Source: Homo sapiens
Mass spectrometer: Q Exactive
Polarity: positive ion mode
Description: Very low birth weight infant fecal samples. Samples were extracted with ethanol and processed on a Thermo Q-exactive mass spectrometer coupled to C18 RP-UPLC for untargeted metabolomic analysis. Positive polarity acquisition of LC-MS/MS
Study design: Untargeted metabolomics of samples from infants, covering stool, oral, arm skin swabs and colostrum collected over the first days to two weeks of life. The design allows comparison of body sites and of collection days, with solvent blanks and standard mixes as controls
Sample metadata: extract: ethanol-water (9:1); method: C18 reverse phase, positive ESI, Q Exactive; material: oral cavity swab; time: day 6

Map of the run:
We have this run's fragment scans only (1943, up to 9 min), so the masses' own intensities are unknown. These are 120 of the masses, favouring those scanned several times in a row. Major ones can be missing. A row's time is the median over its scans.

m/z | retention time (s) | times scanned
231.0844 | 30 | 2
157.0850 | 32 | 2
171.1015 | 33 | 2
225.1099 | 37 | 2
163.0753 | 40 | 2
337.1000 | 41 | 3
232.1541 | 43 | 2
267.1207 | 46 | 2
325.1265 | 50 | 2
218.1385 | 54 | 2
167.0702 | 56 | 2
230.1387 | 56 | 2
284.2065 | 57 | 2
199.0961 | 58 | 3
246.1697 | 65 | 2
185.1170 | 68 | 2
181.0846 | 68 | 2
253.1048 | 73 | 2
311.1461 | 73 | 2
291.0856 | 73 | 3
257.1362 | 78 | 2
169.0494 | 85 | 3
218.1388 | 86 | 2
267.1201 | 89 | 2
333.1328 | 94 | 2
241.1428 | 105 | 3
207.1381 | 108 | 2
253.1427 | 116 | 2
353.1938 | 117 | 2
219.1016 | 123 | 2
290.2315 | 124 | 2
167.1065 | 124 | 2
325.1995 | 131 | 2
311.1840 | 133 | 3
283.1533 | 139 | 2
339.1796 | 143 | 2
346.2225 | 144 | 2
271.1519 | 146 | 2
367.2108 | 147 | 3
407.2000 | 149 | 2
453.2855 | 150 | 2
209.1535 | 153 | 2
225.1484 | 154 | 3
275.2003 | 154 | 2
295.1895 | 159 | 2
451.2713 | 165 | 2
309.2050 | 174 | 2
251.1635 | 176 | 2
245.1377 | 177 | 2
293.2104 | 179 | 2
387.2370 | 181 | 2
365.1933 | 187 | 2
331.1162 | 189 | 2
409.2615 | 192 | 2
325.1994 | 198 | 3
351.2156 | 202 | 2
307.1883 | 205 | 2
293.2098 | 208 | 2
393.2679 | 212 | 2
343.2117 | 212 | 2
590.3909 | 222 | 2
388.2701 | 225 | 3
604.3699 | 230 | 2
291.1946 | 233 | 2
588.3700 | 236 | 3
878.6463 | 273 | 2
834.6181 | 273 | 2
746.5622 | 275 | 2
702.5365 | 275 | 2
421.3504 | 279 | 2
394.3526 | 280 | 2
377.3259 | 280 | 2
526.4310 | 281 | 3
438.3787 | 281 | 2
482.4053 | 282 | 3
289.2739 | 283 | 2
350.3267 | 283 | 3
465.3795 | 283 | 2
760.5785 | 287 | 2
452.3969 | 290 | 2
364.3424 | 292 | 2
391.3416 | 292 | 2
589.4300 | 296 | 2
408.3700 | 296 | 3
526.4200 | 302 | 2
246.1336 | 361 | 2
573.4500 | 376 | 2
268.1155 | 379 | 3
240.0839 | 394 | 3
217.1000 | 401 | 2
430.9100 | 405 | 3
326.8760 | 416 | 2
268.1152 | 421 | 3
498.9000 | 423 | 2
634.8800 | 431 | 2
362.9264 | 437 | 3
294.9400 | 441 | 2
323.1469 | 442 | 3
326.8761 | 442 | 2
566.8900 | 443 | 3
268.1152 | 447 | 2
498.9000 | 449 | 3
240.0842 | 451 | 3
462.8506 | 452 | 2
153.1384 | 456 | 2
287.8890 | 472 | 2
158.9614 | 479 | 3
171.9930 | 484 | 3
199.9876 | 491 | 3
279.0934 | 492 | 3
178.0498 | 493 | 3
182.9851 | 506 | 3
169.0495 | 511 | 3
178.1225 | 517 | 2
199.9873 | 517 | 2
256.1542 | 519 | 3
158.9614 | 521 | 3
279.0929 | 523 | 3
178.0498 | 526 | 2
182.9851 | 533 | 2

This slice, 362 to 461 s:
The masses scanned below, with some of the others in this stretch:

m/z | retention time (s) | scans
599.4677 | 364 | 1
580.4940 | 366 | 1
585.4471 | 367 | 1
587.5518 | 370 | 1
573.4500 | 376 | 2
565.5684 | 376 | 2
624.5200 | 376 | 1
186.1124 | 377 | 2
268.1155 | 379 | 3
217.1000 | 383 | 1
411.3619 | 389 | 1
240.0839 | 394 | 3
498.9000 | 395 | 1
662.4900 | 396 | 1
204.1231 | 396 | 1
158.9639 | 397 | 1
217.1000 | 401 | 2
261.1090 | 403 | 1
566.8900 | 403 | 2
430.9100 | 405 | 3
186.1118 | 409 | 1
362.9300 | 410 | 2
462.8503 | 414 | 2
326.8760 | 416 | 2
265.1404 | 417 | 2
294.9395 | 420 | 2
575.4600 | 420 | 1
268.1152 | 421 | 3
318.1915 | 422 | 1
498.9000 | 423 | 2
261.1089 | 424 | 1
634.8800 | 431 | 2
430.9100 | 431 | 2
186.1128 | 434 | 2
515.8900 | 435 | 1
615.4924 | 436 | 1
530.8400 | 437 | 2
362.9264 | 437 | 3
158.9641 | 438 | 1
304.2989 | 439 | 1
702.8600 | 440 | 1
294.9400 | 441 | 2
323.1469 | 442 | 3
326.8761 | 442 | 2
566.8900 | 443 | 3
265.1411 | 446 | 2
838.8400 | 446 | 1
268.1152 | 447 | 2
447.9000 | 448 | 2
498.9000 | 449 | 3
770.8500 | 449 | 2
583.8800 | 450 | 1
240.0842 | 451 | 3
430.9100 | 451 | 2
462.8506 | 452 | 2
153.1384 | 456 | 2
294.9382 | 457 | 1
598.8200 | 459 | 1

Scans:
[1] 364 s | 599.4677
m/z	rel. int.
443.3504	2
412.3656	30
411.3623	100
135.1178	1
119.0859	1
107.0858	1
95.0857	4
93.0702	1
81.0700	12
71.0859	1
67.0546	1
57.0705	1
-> C38H63O5+; most likely C38H62O5 as [M+H]+. No structure assigned.
Peak assignments:
- 411.3623 C29H47O+
- 95.0857 C7H11+
- 81.0700 C6H9+
Possible structures for C38H62O5 [M+H]+ (probability):
- CCC(CCC(C)C1CCC2C3C(=O)C=C4CC(OC(=O)CCCCCCCC(=O)O)CCC4(C)C3CCC12C)C(C)C (in silico): 13%
- CCCCCCCCCCCCC=CC12C(=O)OC3(C)OC4(C)OC(=O)C(=CC1CCCCCCCCCCCC)C4C32: 6%
- other: 81%

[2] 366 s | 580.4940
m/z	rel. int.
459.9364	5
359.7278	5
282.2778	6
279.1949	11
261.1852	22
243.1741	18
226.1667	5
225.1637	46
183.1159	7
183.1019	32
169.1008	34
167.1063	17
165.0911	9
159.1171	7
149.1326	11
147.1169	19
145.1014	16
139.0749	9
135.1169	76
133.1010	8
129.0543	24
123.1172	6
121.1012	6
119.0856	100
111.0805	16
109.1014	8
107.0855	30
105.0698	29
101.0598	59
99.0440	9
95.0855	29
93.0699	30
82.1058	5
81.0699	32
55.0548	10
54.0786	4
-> Ranked ion formulas (unconfirmed): C35H66NO5+, score 0.80. The first would be C35H62O5 as [M+NH4]+. Under C35H66NO5+: assigned product ions: 282.2778 C18H36NO+, 279.1949 C17H27O3+, 261.1852 C17H25O2+, 243.1741 C17H23O+, 225.1637 C17H21+, 183.1159 C14H15+, 183.1019 C10H15O3+, 169.1008 C13H13+, 167.1063 C10H15O2+, 165.0911 C10H13O2+, 159.1171 C12H15+, 149.1326 C11H17+, 147.1169 C11H15+, 145.1014 C11H13+, 139.0749 C8H11O2+, 135.1169 C10H15+, 133.1010 C10H13+, 129.0543 C6H9O3+, 123.1172 C9H15+, 119.0856 C9H11+, 111.0805 C7H11O+, 109.1014 C8H13+, 107.0855 C8H11+, 105.0698 C8H9+, 101.0598 C5H9O2+, 99.0440 C5H7O2+, 95.0855 C7H11+, 93.0699 C7H9+, 81.0699 C6H9+, 55.0548 C4H7+.

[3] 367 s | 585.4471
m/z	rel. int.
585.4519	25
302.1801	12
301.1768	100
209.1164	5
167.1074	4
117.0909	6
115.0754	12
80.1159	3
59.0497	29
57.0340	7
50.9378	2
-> Small ions: 59.0497 C3H7O+, 57.0340 C3H5O+.

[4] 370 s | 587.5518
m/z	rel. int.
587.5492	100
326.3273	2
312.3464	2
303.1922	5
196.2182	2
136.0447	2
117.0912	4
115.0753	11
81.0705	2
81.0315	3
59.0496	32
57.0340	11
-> [M+Na]+ of C36H72N2O2; probably N-[2-(hexadecanoylamino)ethyl]octadecanamide, CCCCCCCCCCCCCCCCCC(=O)NCCNC(=O)CCCCCCCCCCCCCCC or a near isomer. Another ion of the same compound would help confirm this.
Peak assignments:
- 587.5492 precursor
- 117.0912 C6H13O2+
- 115.0753 C6H11O2+
- 81.0705 C6H9+
- 81.0315 C3H6NaO+
- 59.0496 C3H7O+
- 57.0340 C3H5O+

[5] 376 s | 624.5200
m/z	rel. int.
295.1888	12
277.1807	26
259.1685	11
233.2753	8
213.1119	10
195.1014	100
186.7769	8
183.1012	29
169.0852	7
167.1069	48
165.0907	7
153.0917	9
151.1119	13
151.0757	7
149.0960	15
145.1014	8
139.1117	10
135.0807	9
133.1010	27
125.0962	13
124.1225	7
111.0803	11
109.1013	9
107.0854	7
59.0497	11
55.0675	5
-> Best ion formula, uncertain: C37H70NO6+.
Peak assignments:
- 295.1888 C17H27O4+
- 277.1807 C17H25O3+
- 259.1685 C17H23O2+
- 213.1119 C11H17O4+
- 195.1014 C11H15O3+
- 183.1012 C10H15O3+
- 169.0852 C9H13O3+
- 167.1069 C10H15O2+
- 165.0907 C10H13O2+
- 153.0917 C9H13O2+
- 151.1119 C10H15O+
- 151.0757 C9H11O2+
- 149.0960 C10H13O+
- 145.1014 C11H13+
- 139.1117 C9H15O+
- 133.1010 C10H13+
- 111.0803 C7H11O+
- 109.1013 C8H13+
- 107.0854 C8H11+
- 59.0497 C3H7O+

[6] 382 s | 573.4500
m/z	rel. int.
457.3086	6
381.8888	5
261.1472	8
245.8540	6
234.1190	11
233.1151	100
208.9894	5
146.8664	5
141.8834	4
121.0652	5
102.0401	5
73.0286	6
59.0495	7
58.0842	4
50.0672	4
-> Best ion formula, uncertain: C36H61O5+. This scan alone may not settle the call.

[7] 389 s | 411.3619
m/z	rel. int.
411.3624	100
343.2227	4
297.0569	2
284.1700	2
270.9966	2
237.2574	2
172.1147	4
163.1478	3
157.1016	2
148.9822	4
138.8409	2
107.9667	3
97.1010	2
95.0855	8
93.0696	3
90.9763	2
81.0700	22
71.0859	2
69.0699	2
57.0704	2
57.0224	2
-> Best ion formula, uncertain: C29H47O+.
Peak assignments:
- 411.3624 precursor
- 237.2574 C17H33+
- 163.1478 C12H19+
- 157.1016 C12H13+
- 97.1010 C7H13+
- 95.0855 C7H11+
- 93.0696 C7H9+
- 81.0700 C6H9+
- 71.0859 C5H11+
- 69.0699 C5H9+
- 57.0704 C4H9+
Possible structures for C29H46O [M+H]+ (probability):
- Stigmasta-3,5-dien-7-one, CCC(CCC(C)C1CCC2C3C(=O)C=C4C=CCCC4(C)C3CCC12C)C(C)C: 26%
- C=C1C(=O)CC2CCC3(C)C4CCC5(C)C(C(C)CCCC(C)C)CCC5C4CC123: 6%
- CC(C)CCCC(C)C1CCC2C3C=CC4=CC(=O)C(C)C(C)C4(C)C3CCC12C: 4%
- other: 64%

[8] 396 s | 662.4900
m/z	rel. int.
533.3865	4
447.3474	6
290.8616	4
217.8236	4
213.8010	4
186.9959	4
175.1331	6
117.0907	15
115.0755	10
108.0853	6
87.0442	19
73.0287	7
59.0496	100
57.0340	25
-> Small ions: 87.0442 C4H7O2+, 73.0287 C3H5O2+, 59.0496 C3H7O+, 57.0340 C3H5O+.

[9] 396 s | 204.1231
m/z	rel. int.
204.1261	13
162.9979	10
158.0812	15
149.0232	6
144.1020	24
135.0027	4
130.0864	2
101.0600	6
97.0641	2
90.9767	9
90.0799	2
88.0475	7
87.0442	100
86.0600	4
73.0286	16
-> Best ion formula, uncertain: C9H18NO4+.
Peak assignments:
- 158.0812 C7H12NO3+ (loss of C2H6O)
- 144.1020 C7H14NO2+ (loss of C2H4O2)
- 101.0600 C5H9O2+
- 87.0442 C4H7O2+
- 73.0286 C3H5O2+

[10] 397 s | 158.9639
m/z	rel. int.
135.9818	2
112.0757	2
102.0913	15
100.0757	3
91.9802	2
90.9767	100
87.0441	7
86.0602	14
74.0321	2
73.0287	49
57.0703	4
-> Likely salt cluster ion. This scan alone may not settle the call.

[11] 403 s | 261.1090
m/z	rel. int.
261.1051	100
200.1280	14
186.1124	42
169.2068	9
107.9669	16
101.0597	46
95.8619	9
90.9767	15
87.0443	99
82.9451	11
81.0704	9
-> Small ions: 87.0443 C4H7O2+, 81.0704 C6H9+. Ranked ion formulas (unconfirmed): C10H17N2O6+, score 0.08.

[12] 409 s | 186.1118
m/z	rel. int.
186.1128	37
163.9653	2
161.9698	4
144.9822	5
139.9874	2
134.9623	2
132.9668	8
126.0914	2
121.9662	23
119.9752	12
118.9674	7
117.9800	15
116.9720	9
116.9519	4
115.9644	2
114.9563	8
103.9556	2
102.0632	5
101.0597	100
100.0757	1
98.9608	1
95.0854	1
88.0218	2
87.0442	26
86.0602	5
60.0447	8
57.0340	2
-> Best ion formula, uncertain: C9H16NO3+.
Peak assignments:
- 186.1128 precursor
- 101.0597 C5H9O2+ (loss of C4H7NO)
- 87.0442 C4H7O2+ (loss of C5H9NO)
- 86.0602 C4H8NO+
- 60.0447 C2H6NO+

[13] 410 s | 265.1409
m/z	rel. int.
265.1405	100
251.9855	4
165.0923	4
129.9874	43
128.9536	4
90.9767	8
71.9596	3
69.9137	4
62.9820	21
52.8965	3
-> Likely inorganic or metal-containing ion.

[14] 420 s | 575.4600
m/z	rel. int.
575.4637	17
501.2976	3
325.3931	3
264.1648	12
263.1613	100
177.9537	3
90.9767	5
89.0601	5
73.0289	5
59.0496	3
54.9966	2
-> Small ions: 89.0601 C4H9O2+, 73.0289 C3H5O2+.

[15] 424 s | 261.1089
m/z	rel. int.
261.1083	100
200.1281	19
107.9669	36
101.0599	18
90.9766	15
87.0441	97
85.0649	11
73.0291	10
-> Small ions: 87.0441 C4H7O2+, 73.0291 C3H5O2+.

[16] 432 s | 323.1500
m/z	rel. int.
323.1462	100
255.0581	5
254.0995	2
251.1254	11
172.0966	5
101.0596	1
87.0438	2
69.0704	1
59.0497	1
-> Small ions: 87.0438 C4H7O2+, 69.0704 C5H9+, 59.0497 C3H7O+.

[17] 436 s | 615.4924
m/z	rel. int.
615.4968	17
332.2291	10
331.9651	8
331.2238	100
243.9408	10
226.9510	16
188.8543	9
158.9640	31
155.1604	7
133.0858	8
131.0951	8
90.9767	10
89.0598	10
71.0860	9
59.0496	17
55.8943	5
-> Small ions: 89.0598 C4H9O2+, 71.0860 C5H11+, 59.0496 C3H7O+.

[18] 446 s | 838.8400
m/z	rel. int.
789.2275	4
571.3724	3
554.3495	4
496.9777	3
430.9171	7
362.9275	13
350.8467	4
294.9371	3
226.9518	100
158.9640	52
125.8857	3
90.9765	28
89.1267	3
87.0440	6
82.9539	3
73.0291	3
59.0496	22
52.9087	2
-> Small ions: 87.0440 C4H7O2+, 59.0496 C3H7O+.

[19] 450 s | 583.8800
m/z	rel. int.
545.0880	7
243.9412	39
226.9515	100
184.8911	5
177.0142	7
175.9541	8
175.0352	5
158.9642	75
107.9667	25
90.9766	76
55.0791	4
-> Likely inorganic or metal-containing ion.

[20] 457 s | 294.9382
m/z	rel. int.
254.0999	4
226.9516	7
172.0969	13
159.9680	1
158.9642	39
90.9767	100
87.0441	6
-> Likely salt cluster ion.

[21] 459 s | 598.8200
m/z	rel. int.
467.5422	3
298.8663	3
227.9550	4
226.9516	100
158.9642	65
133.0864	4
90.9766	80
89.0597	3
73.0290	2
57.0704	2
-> Likely inorganic or metal-containing ion.

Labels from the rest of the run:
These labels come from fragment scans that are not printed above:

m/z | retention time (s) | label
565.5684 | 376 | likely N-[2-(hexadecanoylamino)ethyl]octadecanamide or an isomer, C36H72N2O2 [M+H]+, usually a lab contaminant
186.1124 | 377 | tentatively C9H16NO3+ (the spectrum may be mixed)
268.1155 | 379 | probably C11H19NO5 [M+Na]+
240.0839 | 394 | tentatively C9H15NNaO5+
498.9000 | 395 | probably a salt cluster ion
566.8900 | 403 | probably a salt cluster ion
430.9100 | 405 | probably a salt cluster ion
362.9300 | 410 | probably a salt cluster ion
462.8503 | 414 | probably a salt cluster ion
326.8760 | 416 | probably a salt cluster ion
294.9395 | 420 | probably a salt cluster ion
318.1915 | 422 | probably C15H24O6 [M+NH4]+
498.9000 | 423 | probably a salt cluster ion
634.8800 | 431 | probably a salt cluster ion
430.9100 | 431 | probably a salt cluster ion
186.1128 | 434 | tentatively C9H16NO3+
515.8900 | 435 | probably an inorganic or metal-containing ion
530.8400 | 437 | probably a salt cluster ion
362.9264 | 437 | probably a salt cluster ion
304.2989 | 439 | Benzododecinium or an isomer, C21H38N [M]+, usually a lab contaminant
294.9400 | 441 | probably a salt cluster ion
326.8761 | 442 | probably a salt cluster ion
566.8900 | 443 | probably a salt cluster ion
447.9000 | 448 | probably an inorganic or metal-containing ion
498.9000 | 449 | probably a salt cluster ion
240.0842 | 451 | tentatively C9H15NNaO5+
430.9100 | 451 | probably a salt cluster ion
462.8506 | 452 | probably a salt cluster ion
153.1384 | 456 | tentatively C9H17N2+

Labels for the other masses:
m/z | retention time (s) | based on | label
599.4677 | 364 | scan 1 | probably C38H62O5 [M+H]+
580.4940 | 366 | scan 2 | not assigned
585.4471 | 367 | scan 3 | not assigned
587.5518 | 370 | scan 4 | likely N-[2-(hexadecanoylamino)ethyl]octadecanamide or an isomer, C36H72N2O2 [M+Na]+, usually a lab contaminant
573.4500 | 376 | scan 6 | tentatively C36H61O5+
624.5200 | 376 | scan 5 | tentatively C37H70NO6+
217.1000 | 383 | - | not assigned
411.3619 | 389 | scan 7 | tentatively C29H47O+
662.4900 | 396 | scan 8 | not assigned
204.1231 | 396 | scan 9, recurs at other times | tentatively C9H18NO4+ (perhaps background, or a peak's tail)
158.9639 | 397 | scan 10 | probably a salt cluster ion
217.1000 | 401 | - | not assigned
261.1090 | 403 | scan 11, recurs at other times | not assigned (perhaps background, or a peak's tail)
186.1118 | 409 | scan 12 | tentatively C9H16NO3+
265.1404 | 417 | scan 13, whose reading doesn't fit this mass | not assigned
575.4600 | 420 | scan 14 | not assigned
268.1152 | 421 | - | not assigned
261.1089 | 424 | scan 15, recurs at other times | not assigned (perhaps background, or a peak's tail)
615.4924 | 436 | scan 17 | not assigned
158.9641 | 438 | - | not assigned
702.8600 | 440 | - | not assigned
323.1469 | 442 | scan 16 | not assigned
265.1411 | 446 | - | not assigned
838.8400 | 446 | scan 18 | not assigned
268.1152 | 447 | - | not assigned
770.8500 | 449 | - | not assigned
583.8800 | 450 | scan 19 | probably an inorganic or metal-containing ion
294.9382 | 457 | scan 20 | probably a salt cluster ion
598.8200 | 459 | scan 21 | probably an inorganic or metal-containing ion